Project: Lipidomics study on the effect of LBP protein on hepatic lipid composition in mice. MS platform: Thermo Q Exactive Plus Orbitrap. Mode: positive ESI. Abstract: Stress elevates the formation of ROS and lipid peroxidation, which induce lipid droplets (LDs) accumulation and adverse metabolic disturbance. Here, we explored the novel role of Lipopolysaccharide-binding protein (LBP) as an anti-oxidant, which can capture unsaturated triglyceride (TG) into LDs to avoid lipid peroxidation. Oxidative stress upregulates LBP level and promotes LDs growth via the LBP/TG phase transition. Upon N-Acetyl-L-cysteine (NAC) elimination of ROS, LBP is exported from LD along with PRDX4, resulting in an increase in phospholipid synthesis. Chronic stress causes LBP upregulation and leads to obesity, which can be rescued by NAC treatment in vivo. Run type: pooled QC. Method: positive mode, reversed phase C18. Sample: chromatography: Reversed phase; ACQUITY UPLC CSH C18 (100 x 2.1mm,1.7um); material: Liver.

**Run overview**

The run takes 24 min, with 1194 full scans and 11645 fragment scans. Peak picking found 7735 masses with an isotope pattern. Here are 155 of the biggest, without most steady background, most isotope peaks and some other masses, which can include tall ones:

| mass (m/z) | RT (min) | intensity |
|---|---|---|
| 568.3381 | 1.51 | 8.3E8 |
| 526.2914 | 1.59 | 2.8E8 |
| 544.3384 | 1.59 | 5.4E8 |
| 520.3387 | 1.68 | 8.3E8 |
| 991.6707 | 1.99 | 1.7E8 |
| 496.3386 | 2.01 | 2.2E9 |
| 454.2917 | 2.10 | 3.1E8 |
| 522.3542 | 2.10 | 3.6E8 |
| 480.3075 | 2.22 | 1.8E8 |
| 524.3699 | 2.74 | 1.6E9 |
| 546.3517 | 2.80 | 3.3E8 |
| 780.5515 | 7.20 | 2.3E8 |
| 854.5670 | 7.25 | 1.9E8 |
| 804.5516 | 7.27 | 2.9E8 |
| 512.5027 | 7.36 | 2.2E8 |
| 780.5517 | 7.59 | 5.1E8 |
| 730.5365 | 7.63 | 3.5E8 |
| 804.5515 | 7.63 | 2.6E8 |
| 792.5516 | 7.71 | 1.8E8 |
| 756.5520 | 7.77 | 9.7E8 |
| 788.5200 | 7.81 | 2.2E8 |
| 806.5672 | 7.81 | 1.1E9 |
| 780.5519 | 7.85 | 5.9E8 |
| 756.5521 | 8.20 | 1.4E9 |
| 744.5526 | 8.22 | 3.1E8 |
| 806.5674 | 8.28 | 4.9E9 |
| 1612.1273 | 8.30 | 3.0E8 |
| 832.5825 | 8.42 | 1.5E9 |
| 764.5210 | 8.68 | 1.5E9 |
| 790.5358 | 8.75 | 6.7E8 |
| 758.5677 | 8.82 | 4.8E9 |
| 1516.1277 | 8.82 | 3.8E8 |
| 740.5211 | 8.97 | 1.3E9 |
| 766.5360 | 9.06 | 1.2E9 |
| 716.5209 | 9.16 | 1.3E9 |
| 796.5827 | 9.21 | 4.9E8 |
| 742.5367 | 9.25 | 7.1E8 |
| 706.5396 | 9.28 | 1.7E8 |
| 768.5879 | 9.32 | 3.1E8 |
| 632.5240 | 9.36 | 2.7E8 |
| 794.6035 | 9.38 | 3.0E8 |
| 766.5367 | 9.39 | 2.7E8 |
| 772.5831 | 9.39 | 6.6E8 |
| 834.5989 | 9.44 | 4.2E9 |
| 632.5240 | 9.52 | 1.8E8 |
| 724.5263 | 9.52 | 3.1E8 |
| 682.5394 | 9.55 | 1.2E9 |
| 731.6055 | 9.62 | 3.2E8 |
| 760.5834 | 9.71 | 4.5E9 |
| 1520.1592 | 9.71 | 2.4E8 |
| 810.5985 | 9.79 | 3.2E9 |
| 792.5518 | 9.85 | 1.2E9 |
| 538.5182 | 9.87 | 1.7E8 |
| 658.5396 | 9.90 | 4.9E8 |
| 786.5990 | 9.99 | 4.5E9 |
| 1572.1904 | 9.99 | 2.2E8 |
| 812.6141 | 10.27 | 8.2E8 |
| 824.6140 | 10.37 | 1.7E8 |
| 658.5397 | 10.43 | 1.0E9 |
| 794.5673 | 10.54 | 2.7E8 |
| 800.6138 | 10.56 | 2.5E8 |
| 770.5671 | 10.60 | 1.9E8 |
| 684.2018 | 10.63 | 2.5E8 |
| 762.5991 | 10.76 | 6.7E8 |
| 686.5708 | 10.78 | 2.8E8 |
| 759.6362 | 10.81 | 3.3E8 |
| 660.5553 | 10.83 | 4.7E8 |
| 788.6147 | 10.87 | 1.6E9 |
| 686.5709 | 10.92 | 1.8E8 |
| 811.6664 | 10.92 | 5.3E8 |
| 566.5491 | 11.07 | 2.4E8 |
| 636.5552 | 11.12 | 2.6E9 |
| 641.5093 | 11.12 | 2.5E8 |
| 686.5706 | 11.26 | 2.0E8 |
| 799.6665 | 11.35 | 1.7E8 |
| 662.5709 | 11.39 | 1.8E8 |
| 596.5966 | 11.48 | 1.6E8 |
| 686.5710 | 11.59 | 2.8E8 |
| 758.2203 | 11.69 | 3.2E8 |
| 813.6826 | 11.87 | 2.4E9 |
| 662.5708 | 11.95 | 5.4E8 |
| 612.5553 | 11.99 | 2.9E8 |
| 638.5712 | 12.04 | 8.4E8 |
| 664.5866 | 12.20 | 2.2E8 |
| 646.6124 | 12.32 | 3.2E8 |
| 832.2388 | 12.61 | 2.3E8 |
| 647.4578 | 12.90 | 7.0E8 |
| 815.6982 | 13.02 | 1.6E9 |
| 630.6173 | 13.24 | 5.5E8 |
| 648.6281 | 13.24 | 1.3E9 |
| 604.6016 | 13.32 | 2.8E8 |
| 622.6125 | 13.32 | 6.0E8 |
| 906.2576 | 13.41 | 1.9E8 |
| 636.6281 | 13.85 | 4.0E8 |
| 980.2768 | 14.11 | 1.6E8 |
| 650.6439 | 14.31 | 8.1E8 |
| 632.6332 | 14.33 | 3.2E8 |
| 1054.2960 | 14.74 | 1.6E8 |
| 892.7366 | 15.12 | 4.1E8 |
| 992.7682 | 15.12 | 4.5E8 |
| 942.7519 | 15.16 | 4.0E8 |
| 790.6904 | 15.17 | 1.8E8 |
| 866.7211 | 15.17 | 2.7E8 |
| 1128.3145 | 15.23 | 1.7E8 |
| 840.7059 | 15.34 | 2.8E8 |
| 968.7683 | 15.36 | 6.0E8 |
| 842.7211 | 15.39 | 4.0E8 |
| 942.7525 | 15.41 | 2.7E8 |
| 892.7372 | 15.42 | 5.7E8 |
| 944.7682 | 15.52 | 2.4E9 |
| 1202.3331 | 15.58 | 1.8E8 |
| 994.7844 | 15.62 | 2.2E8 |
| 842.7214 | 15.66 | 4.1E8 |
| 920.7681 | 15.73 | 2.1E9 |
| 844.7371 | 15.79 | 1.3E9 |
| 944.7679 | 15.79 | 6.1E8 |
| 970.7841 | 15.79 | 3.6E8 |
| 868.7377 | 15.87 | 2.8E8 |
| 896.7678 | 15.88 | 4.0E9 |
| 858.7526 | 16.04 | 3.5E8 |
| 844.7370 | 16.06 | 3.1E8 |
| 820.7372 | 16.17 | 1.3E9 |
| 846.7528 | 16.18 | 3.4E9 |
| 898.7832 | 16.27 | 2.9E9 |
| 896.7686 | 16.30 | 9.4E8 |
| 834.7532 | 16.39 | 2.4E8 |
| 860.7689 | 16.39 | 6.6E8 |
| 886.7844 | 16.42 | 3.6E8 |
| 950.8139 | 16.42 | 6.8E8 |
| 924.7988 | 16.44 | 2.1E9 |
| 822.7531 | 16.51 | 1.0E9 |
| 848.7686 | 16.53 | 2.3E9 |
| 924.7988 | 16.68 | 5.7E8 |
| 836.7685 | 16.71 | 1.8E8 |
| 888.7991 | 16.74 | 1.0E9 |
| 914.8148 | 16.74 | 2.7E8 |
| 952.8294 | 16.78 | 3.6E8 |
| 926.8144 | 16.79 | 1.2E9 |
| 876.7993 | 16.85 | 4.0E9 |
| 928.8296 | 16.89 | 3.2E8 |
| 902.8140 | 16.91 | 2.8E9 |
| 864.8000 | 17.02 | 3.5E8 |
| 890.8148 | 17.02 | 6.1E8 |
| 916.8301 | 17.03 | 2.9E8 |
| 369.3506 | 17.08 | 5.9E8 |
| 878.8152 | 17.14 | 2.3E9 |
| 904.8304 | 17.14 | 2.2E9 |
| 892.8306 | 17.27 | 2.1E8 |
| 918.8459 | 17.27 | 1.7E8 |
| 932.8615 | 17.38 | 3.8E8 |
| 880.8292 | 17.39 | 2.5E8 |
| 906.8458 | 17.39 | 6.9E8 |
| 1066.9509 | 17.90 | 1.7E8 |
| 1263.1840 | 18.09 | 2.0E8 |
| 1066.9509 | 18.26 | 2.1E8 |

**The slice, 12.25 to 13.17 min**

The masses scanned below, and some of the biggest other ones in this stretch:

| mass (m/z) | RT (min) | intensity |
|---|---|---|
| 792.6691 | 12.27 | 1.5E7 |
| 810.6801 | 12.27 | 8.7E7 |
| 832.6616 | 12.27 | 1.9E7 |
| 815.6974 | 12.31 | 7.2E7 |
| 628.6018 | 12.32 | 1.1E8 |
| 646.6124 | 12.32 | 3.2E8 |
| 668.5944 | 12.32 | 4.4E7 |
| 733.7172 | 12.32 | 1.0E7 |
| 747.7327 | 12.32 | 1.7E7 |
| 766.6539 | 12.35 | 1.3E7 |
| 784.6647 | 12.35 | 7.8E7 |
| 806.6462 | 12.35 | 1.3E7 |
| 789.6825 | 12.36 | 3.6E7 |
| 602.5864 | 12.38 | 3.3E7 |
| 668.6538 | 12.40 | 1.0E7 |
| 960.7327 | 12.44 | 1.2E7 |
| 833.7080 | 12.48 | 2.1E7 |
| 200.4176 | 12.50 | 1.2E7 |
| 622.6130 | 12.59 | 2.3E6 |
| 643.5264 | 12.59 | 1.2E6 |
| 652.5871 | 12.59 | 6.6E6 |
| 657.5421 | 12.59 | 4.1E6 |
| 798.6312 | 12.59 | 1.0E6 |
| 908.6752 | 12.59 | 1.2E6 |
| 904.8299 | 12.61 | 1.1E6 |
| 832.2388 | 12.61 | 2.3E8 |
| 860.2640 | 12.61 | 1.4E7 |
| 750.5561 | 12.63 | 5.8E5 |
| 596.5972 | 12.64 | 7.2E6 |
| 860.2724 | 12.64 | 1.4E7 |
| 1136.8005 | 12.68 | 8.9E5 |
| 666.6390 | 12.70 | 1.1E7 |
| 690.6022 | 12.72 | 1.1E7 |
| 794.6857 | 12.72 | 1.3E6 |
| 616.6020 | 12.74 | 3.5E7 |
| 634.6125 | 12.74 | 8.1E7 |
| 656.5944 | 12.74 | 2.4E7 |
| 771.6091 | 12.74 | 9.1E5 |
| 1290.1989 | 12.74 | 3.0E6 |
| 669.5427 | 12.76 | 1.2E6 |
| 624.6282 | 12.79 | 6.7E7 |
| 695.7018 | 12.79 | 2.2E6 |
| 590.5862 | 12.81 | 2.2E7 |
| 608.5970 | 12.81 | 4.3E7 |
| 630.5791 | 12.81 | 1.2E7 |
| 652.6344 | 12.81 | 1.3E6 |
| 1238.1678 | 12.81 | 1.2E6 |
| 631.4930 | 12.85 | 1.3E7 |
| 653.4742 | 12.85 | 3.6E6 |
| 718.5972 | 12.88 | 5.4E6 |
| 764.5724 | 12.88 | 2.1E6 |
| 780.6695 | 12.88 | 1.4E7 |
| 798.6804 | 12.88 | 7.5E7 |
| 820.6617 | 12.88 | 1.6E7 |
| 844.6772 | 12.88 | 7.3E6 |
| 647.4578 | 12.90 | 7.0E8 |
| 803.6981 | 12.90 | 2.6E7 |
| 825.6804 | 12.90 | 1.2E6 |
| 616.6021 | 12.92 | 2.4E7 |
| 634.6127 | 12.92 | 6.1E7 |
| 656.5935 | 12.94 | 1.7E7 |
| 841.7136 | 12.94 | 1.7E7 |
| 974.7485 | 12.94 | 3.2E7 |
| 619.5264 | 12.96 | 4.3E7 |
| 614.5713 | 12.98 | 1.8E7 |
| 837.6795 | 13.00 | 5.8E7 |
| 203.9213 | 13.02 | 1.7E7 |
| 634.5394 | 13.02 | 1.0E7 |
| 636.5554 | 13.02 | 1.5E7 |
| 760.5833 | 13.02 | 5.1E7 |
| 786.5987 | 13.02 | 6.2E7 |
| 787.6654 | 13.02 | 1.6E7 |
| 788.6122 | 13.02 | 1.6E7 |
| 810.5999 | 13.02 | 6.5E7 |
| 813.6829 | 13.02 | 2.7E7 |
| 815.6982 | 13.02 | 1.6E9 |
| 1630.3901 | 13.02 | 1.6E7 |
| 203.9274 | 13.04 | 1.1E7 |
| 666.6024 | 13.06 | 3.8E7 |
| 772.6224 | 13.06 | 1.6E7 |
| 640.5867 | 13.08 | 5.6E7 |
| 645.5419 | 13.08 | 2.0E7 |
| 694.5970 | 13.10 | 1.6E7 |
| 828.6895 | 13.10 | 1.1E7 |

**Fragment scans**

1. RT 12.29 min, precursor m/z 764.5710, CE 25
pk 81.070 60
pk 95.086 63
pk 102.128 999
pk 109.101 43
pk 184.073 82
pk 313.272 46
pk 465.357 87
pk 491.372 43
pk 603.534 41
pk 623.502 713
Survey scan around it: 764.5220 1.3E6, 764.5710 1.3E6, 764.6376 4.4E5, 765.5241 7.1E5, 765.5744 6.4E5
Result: Fragments with one fitting formula: 102.128 C6H16N+, 95.086 C7H11+, 81.070 C6H9+. The spectrum may be mixed.

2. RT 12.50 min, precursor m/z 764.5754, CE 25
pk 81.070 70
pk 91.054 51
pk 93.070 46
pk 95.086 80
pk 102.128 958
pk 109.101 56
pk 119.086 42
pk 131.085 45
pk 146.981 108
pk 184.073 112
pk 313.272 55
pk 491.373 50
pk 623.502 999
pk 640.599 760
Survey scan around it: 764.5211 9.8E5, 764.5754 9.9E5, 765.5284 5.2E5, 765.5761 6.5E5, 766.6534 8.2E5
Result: Ion formula probably C46H79NNaO6+. This ion alone may not settle the call.
Fragment ions:
- 131.085 C10H11+
- 119.086 C9H11+
- 109.101 C8H13+
- 102.128 C6H16N+
- 95.086 C7H11+
- 93.070 C7H9+
- 91.054 C7H7+
- 81.070 C6H9+

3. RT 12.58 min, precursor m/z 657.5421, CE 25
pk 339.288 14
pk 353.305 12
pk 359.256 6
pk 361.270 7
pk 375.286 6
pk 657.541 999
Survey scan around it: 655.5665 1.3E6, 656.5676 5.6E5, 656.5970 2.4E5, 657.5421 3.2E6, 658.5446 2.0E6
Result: Ion formula probably C40H74NaO5+. A better scan would help confirm this.
Fragment ions:
- 657.541 C40H74NaO5+ (precursor)
- 375.286 C22H40NaO3+
- 361.270 C21H38NaO3+
- 359.256 C21H36NaO3+
- 353.305 C22H41O3+
- 339.288 C19H40NaO3+

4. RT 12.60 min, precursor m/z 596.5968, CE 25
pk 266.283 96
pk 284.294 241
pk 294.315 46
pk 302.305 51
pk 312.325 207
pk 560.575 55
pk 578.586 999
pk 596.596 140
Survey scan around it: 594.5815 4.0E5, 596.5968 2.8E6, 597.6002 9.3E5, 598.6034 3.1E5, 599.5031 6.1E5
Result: [M+H]+ of Cer 38:0;O2, C38H77NO3; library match, given at the level the spectrum supports. Compound class: ceramide.
Fragment ions:
- 596.596 C38H78NO3+ (precursor)
- 578.586 C38H76NO2+
- 302.305 C18H40NO2+
- 294.315 C20H40N+

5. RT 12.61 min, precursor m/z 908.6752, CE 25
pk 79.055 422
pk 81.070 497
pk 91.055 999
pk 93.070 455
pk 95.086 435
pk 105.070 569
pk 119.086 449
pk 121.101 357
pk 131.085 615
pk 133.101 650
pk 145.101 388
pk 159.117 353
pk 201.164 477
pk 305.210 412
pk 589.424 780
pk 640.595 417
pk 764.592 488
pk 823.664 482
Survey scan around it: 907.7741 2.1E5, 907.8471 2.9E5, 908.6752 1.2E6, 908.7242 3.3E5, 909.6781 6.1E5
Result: Ion formula probably C59H90NO6+.
Fragment ions:
- 764.592 C56H76O+•
- 640.595 C47H76+•
- 589.424 C39H57O4+
- 201.164 C15H21+
- 159.117 C12H15+
- 145.101 C11H13+
- 133.101 C10H13+
- 131.085 C10H11+
- 121.101 C9H13+
- 119.086 C9H11+
- 105.070 C8H9+
- 95.086 C7H11+
- 93.070 C7H9+
- 91.055 C7H7+
- 81.070 C6H9+
- 79.055 C6H7+

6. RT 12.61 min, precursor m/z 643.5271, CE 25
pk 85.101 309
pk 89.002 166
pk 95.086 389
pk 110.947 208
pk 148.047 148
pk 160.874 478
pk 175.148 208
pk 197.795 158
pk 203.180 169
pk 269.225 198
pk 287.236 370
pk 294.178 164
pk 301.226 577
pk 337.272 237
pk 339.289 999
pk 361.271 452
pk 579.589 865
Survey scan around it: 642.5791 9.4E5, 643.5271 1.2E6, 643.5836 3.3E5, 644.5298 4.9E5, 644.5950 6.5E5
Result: Ion formula probably C39H72NaO5+.
Fragment ions:
- 361.271 C21H38NaO3+
- 337.272 C19H38NaO3+
- 287.236 C18H32NaO+
- 203.180 C15H23+
- 175.148 C13H19+
- 95.086 C7H11+
- 85.101 C6H13+

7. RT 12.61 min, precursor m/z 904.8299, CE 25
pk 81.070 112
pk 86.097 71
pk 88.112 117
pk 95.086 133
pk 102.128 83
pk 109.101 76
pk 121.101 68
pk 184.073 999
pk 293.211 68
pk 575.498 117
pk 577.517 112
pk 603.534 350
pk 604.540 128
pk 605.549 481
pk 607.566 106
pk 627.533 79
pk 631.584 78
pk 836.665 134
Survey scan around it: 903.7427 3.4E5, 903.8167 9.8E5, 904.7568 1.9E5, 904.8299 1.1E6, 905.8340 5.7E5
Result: The ion is best explained as C57H110NO6+.
Fragment ions:
- 607.566 C39H75O4+
- 605.549 C39H73O4+
- 603.534 C39H71O4+
- 293.211 C18H29O3+
- 121.101 C9H13+
- 109.101 C8H13+
- 102.128 C6H16N+
- 95.086 C7H11+
- 88.112 C5H14N+
- 86.097 C5H12N+
- 81.070 C6H9+

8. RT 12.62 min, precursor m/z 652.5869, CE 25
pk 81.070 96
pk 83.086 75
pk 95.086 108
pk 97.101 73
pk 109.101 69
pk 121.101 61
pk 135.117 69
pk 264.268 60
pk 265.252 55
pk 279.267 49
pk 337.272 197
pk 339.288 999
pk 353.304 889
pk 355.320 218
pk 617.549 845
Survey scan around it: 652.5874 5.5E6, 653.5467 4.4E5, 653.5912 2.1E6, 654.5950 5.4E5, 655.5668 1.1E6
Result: DG 18:1_19:1, C40H74O5, [M+NH4]+; diacylglycerol by its class-specific fragments.
Fragment ions:
- 617.549 C40H73O4+
- 353.304 C22H41O3+
- 339.288 C21H39O3+
- 264.268 C18H34N+
- 135.117 C10H15+
- 121.101 C9H13+
- 109.101 C8H13+
- 97.101 C7H13+
- 95.086 C7H11+
- 83.086 C6H11+
- 81.070 C6H9+

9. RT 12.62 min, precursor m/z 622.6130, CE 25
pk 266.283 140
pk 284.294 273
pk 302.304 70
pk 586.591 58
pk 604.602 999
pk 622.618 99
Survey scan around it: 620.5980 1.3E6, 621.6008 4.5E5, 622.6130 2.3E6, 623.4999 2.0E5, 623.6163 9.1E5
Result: Ion C40H80NO3+, likely [M+H]+ of C40H79NO3; structure open. Class: Sphingolipids.
Fragment ions:
- 622.618 C40H80NO3+ (precursor)
- 604.602 C40H78NO2+
- 586.591 C40H76NO+
- 284.294 C18H38NO+
- 266.283 C18H36N+

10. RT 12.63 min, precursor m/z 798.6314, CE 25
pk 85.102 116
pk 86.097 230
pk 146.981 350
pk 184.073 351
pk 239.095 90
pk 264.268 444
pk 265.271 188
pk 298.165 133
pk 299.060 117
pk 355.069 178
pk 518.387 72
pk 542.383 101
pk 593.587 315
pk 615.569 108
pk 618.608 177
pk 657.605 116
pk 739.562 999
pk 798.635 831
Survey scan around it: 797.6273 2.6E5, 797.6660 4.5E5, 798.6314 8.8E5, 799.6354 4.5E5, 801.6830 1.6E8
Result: Ion formula probably C44H90NNaO7P+. Class: Glycerophospholipids.
Fragment ions:
- 798.635 C44H90NNaO7P+ (precursor)
- 739.562 C41H81NaO7P+
- 615.569 C39H76NaO3+
- 593.587 C39H77O3+
- 264.268 C16H35NNa+
- 146.981 C2H5NaO4P+
- 86.097 C5H12N+
- 85.102 C6H13+

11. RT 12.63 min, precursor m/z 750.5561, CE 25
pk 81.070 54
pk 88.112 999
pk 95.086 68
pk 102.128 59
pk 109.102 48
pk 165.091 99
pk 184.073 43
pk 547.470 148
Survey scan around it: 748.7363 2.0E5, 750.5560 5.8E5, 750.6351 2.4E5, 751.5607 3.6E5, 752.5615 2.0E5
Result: Fragments with one fitting formula: 102.128 C6H16N+, 95.086 C7H11+, 88.112 C5H14N+, 81.070 C6H9+.

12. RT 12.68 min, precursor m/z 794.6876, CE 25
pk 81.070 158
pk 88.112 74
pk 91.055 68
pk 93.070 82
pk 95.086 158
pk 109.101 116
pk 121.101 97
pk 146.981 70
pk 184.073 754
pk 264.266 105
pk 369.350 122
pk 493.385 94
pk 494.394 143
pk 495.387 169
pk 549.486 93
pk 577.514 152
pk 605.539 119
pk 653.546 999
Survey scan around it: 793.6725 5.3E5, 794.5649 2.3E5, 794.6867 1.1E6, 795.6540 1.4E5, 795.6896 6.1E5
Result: Fragments with one fitting formula: 121.101 C9H13+, 109.101 C8H13+, 95.086 C7H11+, 93.070 C7H9+, 91.055 C7H7+, 88.112 C5H14N+, 81.070 C6H9+.

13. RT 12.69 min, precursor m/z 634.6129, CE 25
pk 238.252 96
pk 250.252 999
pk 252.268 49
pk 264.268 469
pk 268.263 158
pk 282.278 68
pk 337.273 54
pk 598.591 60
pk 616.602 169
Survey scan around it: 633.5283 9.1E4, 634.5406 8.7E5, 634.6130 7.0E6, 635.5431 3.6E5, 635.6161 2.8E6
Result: Level 3: Cer 41:2;O2 | C41H79NO3 | [M+H]+.
Fragment ions:
- 616.602 C41H78NO2+
- 598.591 C41H76NO+
- 337.273 C21H37O3+
- 282.278 C18H36NO+
- 264.268 C18H34N+
- 250.252 C17H32N+
- 238.252 C16H32N+

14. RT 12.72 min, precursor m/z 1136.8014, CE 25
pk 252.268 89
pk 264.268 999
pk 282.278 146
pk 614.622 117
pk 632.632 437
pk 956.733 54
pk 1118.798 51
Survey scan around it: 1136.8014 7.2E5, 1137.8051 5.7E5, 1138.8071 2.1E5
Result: Ion C60H114NO18+, likely [M+H]+ of C60H113NO18; structure open. Class: Sphingolipids.
Possible structures for C60H113NO18 [M+H]+ (probability):
- CCCCCCCCCCCCCC=CC(O)C(COC1OC(CO)C(OC2OC(CO)C(OC3OC(CO)C(O)C(O)C3O)C(O)C2O)C(O)C1O)NC(=O)CCCCCCCCCCCCCCCCCCCCCCC: 0.22
- CCCCCCCCCCCCCC=CC(O)C(COC1OC(CO)C(O)C(OC2OC(CO)C(O)C(O)C2O)C1OC1OC(CO)C(O)C(O)C1O)NC(=O)CCCCCCCCCCCCCCCCCCCCCCC: 0.11
- CCCCCCCCCCCCCC=CC(O)C(COC1OC(COC2OC(CO)C(OC3OC(CO)C(O)C(O)C3O)C(O)C2O)C(O)C(O)C1O)NC(=O)CCCCCCCCCCCCCCCCCCCCCCC: 0.09
- iGb3Cer d18:1/24:0, CCCCCCCCCCCCCC=CC(O)C(COC1OC(CO)C(OC2OC(CO)C(O)C(OC3OC(CO)C(O)C(O)C3O)C2O)C(O)C1O)NC(=O)CCCCCCCCCCCCCCCCCCCCCCC: 0.08
- not listed: 0.50
Fragment ions:
- 1118.798 C60H112NO17+
- 632.632 C42H82NO2+
- 282.278 C18H36NO+
- 264.268 C18H34N+

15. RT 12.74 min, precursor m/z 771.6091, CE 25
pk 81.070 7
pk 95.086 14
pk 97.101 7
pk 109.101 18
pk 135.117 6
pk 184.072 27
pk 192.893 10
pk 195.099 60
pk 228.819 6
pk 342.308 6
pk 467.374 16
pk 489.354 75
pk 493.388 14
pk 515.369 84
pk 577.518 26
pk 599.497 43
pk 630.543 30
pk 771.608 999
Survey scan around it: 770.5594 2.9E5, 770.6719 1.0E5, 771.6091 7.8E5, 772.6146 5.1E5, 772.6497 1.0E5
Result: Fragments with one fitting formula: 135.117 C10H15+, 109.101 C8H13+, 97.101 C7H13+, 95.086 C7H11+, 81.070 C6H9+.

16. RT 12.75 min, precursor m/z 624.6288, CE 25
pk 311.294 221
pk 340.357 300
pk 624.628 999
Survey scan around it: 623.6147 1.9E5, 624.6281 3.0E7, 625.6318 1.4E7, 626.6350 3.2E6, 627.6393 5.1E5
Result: Ion C40H82NO3+, likely [M+H]+ of C40H81NO3; structure open.
Fragment ions:
- 624.628 C40H82NO3+ (precursor)
- 340.357 C22H46NO+

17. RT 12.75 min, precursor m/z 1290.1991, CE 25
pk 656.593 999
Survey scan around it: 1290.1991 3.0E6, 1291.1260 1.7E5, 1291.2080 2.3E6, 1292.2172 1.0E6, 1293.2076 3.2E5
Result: Comes out with scan 13, and the two masses fit one molecule, C41H79NO3, as [M+H]+ there and [2M+Na]+ here. That would make the ion C82H158N2NaO6+.

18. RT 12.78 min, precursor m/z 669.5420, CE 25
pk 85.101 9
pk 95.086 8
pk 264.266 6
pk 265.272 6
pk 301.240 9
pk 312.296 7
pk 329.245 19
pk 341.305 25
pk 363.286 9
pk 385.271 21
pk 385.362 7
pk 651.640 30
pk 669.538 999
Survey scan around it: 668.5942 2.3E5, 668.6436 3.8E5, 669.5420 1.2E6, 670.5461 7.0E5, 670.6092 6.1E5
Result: Fragments with one fitting formula: 95.086 C7H11+, 85.101 C6H13+.

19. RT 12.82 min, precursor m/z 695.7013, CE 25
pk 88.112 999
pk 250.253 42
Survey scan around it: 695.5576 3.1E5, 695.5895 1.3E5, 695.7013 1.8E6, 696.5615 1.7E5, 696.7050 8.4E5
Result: Candidate ion formulas, none certain: C44H91N2O3+ 0.88. The first would be C44H90N2O3 as [M+H]+. Under C44H91N2O3+: assigned ions: 250.253 C17H32N+, 88.112 C5H14N+.

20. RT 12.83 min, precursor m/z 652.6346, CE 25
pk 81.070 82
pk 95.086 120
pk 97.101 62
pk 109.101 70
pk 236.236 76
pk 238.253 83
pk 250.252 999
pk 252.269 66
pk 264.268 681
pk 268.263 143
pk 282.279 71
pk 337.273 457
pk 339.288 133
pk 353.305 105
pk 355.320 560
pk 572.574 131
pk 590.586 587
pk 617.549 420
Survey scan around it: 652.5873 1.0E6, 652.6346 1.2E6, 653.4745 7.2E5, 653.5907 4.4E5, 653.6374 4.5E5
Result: Fragments with one fitting formula: 109.101 C8H13+, 97.101 C7H13+, 95.086 C7H11+, 81.070 C6H9+.

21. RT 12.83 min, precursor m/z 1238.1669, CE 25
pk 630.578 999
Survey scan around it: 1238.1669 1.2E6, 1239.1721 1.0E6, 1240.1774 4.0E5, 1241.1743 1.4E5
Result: The ion is C78H154N2NaO6+. This ion alone may not settle the call. Much of the strong signal is not assigned to this ion.

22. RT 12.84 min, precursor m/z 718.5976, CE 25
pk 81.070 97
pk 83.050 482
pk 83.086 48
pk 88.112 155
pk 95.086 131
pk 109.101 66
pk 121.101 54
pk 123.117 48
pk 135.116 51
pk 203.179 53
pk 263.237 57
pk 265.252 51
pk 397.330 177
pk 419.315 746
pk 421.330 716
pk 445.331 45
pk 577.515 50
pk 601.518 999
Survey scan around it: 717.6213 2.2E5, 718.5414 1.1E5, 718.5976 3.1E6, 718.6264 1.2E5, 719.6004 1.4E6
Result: Ion C44H80NO6+, likely [M+NH4]+ of C44H76O6; structure open.
Fragment ions:
- 601.518 C39H69O4+
- 445.331 C28H45O4+
- 421.330 C26H45O4+
- 419.315 C26H43O4+
- 397.330 C24H45O4+
- 265.252 C18H33O+
- 263.237 C18H31O+
- 203.179 C15H23+
- 135.116 C10H15+
- 123.117 C9H15+
- 121.101 C9H13+
- 109.101 C8H13+
- 95.086 C7H11+
- 83.086 C6H11+
- 83.050 C5H7O+
- 81.070 C6H9+

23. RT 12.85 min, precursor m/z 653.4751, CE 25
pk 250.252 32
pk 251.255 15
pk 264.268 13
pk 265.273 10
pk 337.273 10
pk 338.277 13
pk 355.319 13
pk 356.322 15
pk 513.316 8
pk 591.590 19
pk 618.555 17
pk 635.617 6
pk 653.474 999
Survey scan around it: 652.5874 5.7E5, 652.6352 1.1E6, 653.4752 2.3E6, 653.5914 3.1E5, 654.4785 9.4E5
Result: The ion is C39H66NaO6+. This ion alone may not settle the call.

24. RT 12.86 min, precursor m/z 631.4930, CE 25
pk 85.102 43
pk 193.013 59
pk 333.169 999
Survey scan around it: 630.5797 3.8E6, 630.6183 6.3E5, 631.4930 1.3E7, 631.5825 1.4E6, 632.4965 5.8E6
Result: [M+H]+ of C39H66O6; a weak lead is tris-decyl benzene-1,2,4-tricarboxylate, CCCCCCCCCCOC(=O)c1ccc(C(=O)OCCCCCCCCCC)c(C(=O)OCCCCCCCCCC)c1 or something close to it. Class: Benzene and substituted derivatives.
Possible structures for C39H66O6 [M+H]+ (probability):
- tris-decyl benzene-1,2,4-tricarboxylate, CCCCCCCCCCOC(=O)c1ccc(C(=O)OCCCCCCCCCC)c(C(=O)OCCCCCCCCCC)c1: 0.25
- tris(8-methylnonyl) benzene-1,2,4-tricarboxylate, CC(C)CCCCCCCOC(=O)c1ccc(C(=O)OCCCCCCCC(C)C)c(C(=O)OCCCCCCCC(C)C)c1: 0.18
- tris(8-methylnonyl) benzene-1,2,3-tricarboxylate, CC(C)CCCCCCCOC(=O)c1cccc(C(=O)OCCCCCCCC(C)C)c1C(=O)OCCCCCCCC(C)C: 0.05
- tris-decyl benzene-1,2,3-tricarboxylate, CCCCCCCCCCOC(=O)c1cccc(C(=O)OCCCCCCCCCC)c1C(=O)OCCCCCCCCCC: 0.04
- CC(C)CCC(COC(=O)c1ccc(C(=O)OCC(CCC(C)C)C(C)C)c(C(=O)OCC(CCC(C)C)C(C)C)c1)C(C)C: 0.03
- not listed: 0.45
Fragment ions:
- 333.169 C19H25O5+
- 193.013 C9H5O5+
- 85.102 C6H13+

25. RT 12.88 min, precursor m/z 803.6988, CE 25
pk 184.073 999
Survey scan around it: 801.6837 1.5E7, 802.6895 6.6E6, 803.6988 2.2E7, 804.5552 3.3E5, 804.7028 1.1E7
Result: SM 41:0;O2, C46H95N2O6P, [M+H]+; sphingomyelin by its class-specific fragments.
Fragment ions:
- 184.073 C5H15NO4P+

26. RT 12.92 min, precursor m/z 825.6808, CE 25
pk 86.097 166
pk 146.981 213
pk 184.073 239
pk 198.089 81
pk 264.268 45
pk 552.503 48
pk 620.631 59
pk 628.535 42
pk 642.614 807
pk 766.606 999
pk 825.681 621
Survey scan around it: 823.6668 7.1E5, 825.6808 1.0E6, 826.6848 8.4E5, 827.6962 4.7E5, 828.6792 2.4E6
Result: Elutes with scan 25, and the two masses fit one molecule, C46H95N2O6P, as [M+H]+ there and [M+Na]+ here. The ion is then C46H95N2NaO6P+.
Fragment ions:
- 825.681 C46H95N2NaO6P+ (precursor)
- 642.614 C41H81NNaO2+
- 264.268 C18H34N+
- 86.097 C5H12N+

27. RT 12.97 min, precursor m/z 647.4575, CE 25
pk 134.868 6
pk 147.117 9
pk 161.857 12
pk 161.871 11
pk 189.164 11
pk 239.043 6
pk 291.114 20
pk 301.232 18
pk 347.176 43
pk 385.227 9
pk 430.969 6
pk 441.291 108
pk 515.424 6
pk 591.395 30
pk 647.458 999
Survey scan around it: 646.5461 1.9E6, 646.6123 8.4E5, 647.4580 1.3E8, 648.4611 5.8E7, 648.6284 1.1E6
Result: [M+H]+ of C42H63O3P; best candidate, uncertain: Irgafos 168, CC(C)(C)c1ccc(OP(Oc2ccc(C(C)(C)C)cc2C(C)(C)C)Oc2ccc(C(C)(C)C)cc2C(C)(C)C)c(C(C)(C)C)c1. Class: Benzene and substituted derivatives.
Possible structures for C42H63O3P [M+H]+ (probability):
- Irgafos 168, CC(C)(C)c1ccc(OP(Oc2ccc(C(C)(C)C)cc2C(C)(C)C)Oc2ccc(C(C)(C)C)cc2C(C)(C)C)c(C(C)(C)C)c1: 0.59
- tris(3,5-ditert-butylphenyl) phosphite, CC(C)(C)c1cc(OP(Oc2cc(C(C)(C)C)cc(C(C)(C)C)c2)Oc2cc(C(C)(C)C)cc(C(C)(C)C)c2)cc(C(C)(C)C)c1: 0.04
- not listed: 0.37
Fragment ions:
- 647.458 C42H64O3P+ (precursor)
- 591.395 C38H56O3P+
- 347.176 C20H28O3P+
- 291.114 C16H20O3P+
- 189.164 C14H21+
- 147.117 C11H15+

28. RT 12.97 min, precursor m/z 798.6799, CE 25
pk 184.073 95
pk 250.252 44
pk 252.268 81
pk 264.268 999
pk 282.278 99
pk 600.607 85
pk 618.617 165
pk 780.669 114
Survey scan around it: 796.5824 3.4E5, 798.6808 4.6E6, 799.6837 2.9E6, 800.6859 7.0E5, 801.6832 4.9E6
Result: Level 3: HexCer 18:1;O2/23:0 | C47H91NO8 | [M+H]+.
Fragment ions:
- 780.669 C47H90NO7+
- 618.617 C41H80NO2+
- 600.607 C41H78NO+
- 282.278 C18H36NO+
- 264.268 C18H34N+
- 252.268 C17H34N+
- 250.252 C17H32N+

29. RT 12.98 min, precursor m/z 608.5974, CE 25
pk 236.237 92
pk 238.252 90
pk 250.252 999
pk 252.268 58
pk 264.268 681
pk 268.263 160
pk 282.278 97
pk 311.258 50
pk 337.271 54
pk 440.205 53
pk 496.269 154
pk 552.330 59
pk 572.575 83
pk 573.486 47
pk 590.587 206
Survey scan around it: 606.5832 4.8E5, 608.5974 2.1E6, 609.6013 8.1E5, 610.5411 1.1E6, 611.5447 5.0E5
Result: ceramide; Cer 39:1;O2; C39H77NO3; [M+H]+.
Fragment ions:
- 590.587 C39H76NO2+
- 572.575 C39H74NO+
- 311.258 C19H35O3+
- 282.278 C18H36NO+
- 268.263 C17H34NO+
- 264.268 C18H34N+
- 250.252 C17H32N+
- 236.237 C16H30N+

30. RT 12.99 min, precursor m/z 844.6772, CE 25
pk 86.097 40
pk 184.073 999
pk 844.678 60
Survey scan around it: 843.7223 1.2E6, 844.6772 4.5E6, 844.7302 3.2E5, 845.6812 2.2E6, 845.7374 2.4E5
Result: Ion C48H95NO8P+, likely [M+H]+ of C48H94NO8P; structure open. Class: Glycerophospholipids.
Fragment ions:
- 844.678 C48H95NO8P+ (precursor)
- 184.073 C5H15NO4P+
- 86.097 C5H12N+

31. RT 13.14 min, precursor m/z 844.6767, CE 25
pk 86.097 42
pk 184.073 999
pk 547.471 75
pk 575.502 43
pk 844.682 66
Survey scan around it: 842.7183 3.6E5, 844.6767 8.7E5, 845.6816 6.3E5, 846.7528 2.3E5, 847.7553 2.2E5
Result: Level 3: PC 40:1 | C48H94NO8P | [M+H]+.
Fragment ions:
- 844.682 C48H95NO8P+ (precursor)
- 575.502 C37H67O4+
- 547.471 C35H63O4+
- 184.073 C5H15NO4P+
- 86.097 C5H12N+

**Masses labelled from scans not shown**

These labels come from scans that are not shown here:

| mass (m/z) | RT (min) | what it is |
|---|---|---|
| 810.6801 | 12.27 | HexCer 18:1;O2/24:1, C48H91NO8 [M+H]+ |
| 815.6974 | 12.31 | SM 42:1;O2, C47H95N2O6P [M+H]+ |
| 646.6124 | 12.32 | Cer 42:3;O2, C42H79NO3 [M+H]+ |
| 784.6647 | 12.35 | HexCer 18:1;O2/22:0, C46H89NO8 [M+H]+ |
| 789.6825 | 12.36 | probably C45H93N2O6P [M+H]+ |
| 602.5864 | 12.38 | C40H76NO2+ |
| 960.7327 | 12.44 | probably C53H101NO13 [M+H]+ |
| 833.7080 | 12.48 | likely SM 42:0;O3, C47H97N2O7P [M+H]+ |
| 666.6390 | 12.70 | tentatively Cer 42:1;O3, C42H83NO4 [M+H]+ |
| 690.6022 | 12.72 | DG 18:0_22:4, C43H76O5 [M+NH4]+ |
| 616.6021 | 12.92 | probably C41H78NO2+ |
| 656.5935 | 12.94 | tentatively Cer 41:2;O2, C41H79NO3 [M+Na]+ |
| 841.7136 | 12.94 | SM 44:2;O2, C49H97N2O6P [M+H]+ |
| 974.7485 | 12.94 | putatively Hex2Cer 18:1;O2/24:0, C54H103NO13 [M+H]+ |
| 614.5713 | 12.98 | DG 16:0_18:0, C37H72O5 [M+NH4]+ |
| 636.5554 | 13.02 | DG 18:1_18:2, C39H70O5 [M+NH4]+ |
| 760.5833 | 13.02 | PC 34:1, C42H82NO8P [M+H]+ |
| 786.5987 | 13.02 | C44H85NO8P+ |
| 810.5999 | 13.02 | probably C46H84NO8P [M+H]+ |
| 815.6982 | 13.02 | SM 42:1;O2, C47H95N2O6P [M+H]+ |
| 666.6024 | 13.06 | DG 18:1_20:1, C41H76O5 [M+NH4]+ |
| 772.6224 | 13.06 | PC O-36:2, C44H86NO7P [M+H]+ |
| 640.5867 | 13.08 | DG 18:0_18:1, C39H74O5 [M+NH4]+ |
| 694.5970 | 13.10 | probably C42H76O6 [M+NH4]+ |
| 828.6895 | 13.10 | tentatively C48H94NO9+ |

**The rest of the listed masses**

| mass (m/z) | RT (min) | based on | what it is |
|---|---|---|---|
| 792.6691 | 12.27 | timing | probably [M+H-H2O]+ of the molecule that gives 810.6801 (HexCer 18:1;O2/24:1) |
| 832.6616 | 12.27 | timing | probably [M+Na]+ of the molecule that gives 810.6801 (HexCer 18:1;O2/24:1) |
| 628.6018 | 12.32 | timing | probably [M+H-H2O]+ of the molecule that gives 646.6124 (Cer 42:3;O2) |
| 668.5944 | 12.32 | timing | probably [M+Na]+ of the molecule that gives 646.6124 (Cer 42:3;O2) |
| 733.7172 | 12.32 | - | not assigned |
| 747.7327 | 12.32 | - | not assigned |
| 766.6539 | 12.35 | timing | probably [M+H-H2O]+ of the molecule that gives 784.6647 (HexCer 18:1;O2/22:0) |
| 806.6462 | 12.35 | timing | probably [M+Na]+ of the molecule that gives 784.6647 (HexCer 18:1;O2/22:0) |
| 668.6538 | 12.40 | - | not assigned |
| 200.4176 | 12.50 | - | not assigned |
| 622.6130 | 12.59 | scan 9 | probably C40H79NO3 [M+H]+ |
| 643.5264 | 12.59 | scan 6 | tentatively C39H72NaO5+ |
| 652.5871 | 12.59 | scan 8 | DG 18:1_19:1, C40H74O5 [M+NH4]+ |
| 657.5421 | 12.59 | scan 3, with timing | probably [M+Na]+ of the molecule that gives 652.5871 (DG 18:1_19:1) |
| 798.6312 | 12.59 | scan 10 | tentatively C44H90NNaO7P+ |
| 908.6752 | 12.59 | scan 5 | tentatively C59H90NO6+ |
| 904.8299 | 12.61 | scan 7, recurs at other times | C57H110NO6+ (perhaps background, or a peak's tail) |
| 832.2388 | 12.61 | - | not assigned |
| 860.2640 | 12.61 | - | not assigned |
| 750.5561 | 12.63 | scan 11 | not assigned |
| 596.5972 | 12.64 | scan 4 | putatively Cer 38:0;O2, C38H77NO3 [M+H]+ |
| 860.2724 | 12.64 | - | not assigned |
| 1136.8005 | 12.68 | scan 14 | probably C60H113NO18 [M+H]+ |
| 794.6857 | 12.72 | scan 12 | not assigned |
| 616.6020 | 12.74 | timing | probably [M+H-H2O]+ of the molecule that gives 634.6125 (Cer 41:2;O2) |
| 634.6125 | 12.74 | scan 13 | Cer 41:2;O2, C41H79NO3 [M+H]+ |
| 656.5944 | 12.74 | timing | probably [M+Na]+ of the molecule that gives 634.6125 (Cer 41:2;O2) |
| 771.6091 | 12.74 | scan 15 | not assigned |
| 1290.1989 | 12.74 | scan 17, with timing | probably [2M+Na]+ of the molecule that gives 634.6125 (Cer 41:2;O2) |
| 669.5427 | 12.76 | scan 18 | not assigned |
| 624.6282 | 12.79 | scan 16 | probably C40H81NO3 [M+H]+ |
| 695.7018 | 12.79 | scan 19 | not assigned |
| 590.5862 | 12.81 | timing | probably [M+H-H2O]+ of the molecule that gives 608.5970 (Cer 39:1;O2) |
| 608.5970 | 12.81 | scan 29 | Cer 39:1;O2, C39H77NO3 [M+H]+ |
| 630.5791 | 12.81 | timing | probably [M+Na]+ of the molecule that gives 608.5970 (Cer 39:1;O2) |
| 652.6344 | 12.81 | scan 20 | not assigned |
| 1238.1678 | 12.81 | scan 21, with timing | probably [2M+Na]+ of the molecule that gives 608.5970 (Cer 39:1;O2) |
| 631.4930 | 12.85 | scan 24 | tentatively tris-decyl benzene-1,2,4-tricarboxylate or an isomer, C39H66O6 [M+H]+ |
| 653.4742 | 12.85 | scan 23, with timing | probably [M+Na]+ of the molecule that gives 631.4930 (tentatively tris-decyl benzene-1,2,4-tricarboxylate or an isomer) |
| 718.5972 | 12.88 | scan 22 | probably C44H76O6 [M+NH4]+ |
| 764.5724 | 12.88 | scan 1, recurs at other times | not assigned (perhaps background, or a peak's tail) |
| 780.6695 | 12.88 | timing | probably [M+H-H2O]+ of the molecule that gives 798.6804 (HexCer 18:1;O2/23:0) |
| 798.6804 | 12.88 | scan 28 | HexCer 18:1;O2/23:0, C47H91NO8 [M+H]+ |
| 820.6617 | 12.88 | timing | probably [M+Na]+ of the molecule that gives 798.6804 (HexCer 18:1;O2/23:0) |
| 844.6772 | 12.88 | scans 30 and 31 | PC 40:1, C48H94NO8P [M+H]+ |
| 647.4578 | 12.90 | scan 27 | tentatively Irgafos 168, C42H63O3P [M+H]+, usually a lab contaminant |
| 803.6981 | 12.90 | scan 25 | SM 41:0;O2, C46H95N2O6P [M+H]+ |
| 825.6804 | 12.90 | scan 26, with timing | probably [M+Na]+ of the molecule that gives 803.6981 (SM 41:0;O2) |
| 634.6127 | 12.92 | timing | probably [M+H]+ of the molecule that gives 656.5935 (tentatively Cer 41:2;O2) |
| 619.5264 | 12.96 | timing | probably [M+Na]+ of the molecule that gives 614.5713 (DG 16:0_18:0) |
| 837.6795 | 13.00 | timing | probably [M+Na]+ of the molecule that gives 815.6982 (SM 42:1;O2) |
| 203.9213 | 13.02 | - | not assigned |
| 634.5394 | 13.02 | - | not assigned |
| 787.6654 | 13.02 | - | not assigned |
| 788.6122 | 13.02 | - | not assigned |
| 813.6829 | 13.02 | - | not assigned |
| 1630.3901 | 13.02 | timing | probably [2M+H]+ of the molecule that gives 815.6982 (SM 42:1;O2) |
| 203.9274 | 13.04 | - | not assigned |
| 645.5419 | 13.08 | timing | probably [M+Na]+ of the molecule that gives 640.5867 (DG 18:0_18:1) |

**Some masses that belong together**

- At 12.27 min, 3 masses probably come from one molecule, HexCer 18:1;O2/24:1 (C48H91NO8): 810.6801 [M+H]+, 832.6616 [M+Na]+ and 792.6691 [M+H-H2O]+.
- At 12.32 min, 3 masses probably come from one molecule, Cer 42:3;O2 (C42H79NO3): 646.6124 [M+H]+, 668.5944 [M+Na]+ and 628.6018 [M+H-H2O]+.
- At 12.35 min, 3 masses probably come from one molecule, HexCer 18:1;O2/22:0 (C46H89NO8): 784.6647 [M+H]+, 806.6462 [M+Na]+ and 766.6539 [M+H-H2O]+.
- At 12.59 min, 2 masses probably come from one molecule, DG 18:1_19:1 (C40H74O5): 652.5871 [M+NH4]+ and 657.5421 [M+Na]+.
- At 12.74 min, 4 masses probably come from one molecule, Cer 41:2;O2 (C41H79NO3): 634.6125 [M+H]+, 656.5944 [M+Na]+, 616.6020 [M+H-H2O]+ and 1290.1989 [2M+Na]+.
- At 12.81 min, 4 masses probably come from one molecule, Cer 39:1;O2 (C39H77NO3): 608.5970 [M+H]+, 630.5791 [M+Na]+, 590.5862 [M+H-H2O]+ and 1238.1678 [2M+Na]+.
- At 12.85 min, 2 masses probably come from one molecule, tentatively tris-decyl benzene-1,2,4-tricarboxylate or an isomer (C39H66O6): 631.4930 [M+H]+ and 653.4742 [M+Na]+.
- At 12.88 min, 3 masses probably come from one molecule, HexCer 18:1;O2/23:0 (C47H91NO8): 798.6804 [M+H]+, 820.6617 [M+Na]+ and 780.6695 [M+H-H2O]+.
- At 12.90 min, 2 masses probably come from one molecule, SM 41:0;O2 (C46H95N2O6P): 803.6981 [M+H]+ and 825.6804 [M+Na]+.
- At 12.94 min, 2 masses probably come from one molecule, tentatively Cer 41:2;O2 (C41H79NO3): 656.5935 [M+Na]+ and 634.6127 [M+H]+.
- At 12.98 min, 2 masses probably come from one molecule, DG 16:0_18:0 (C37H72O5): 614.5713 [M+NH4]+ and 619.5264 [M+Na]+.
- At 13.02 min, 3 masses probably come from one molecule, SM 42:1;O2 (C47H95N2O6P): 815.6982 [M+H]+, 837.6795 [M+Na]+ and 1630.3901 [2M+H]+.
- At 13.08 min, 2 masses probably come from one molecule, DG 18:0_18:1 (C39H74O5): 640.5867 [M+NH4]+ and 645.5419 [M+Na]+.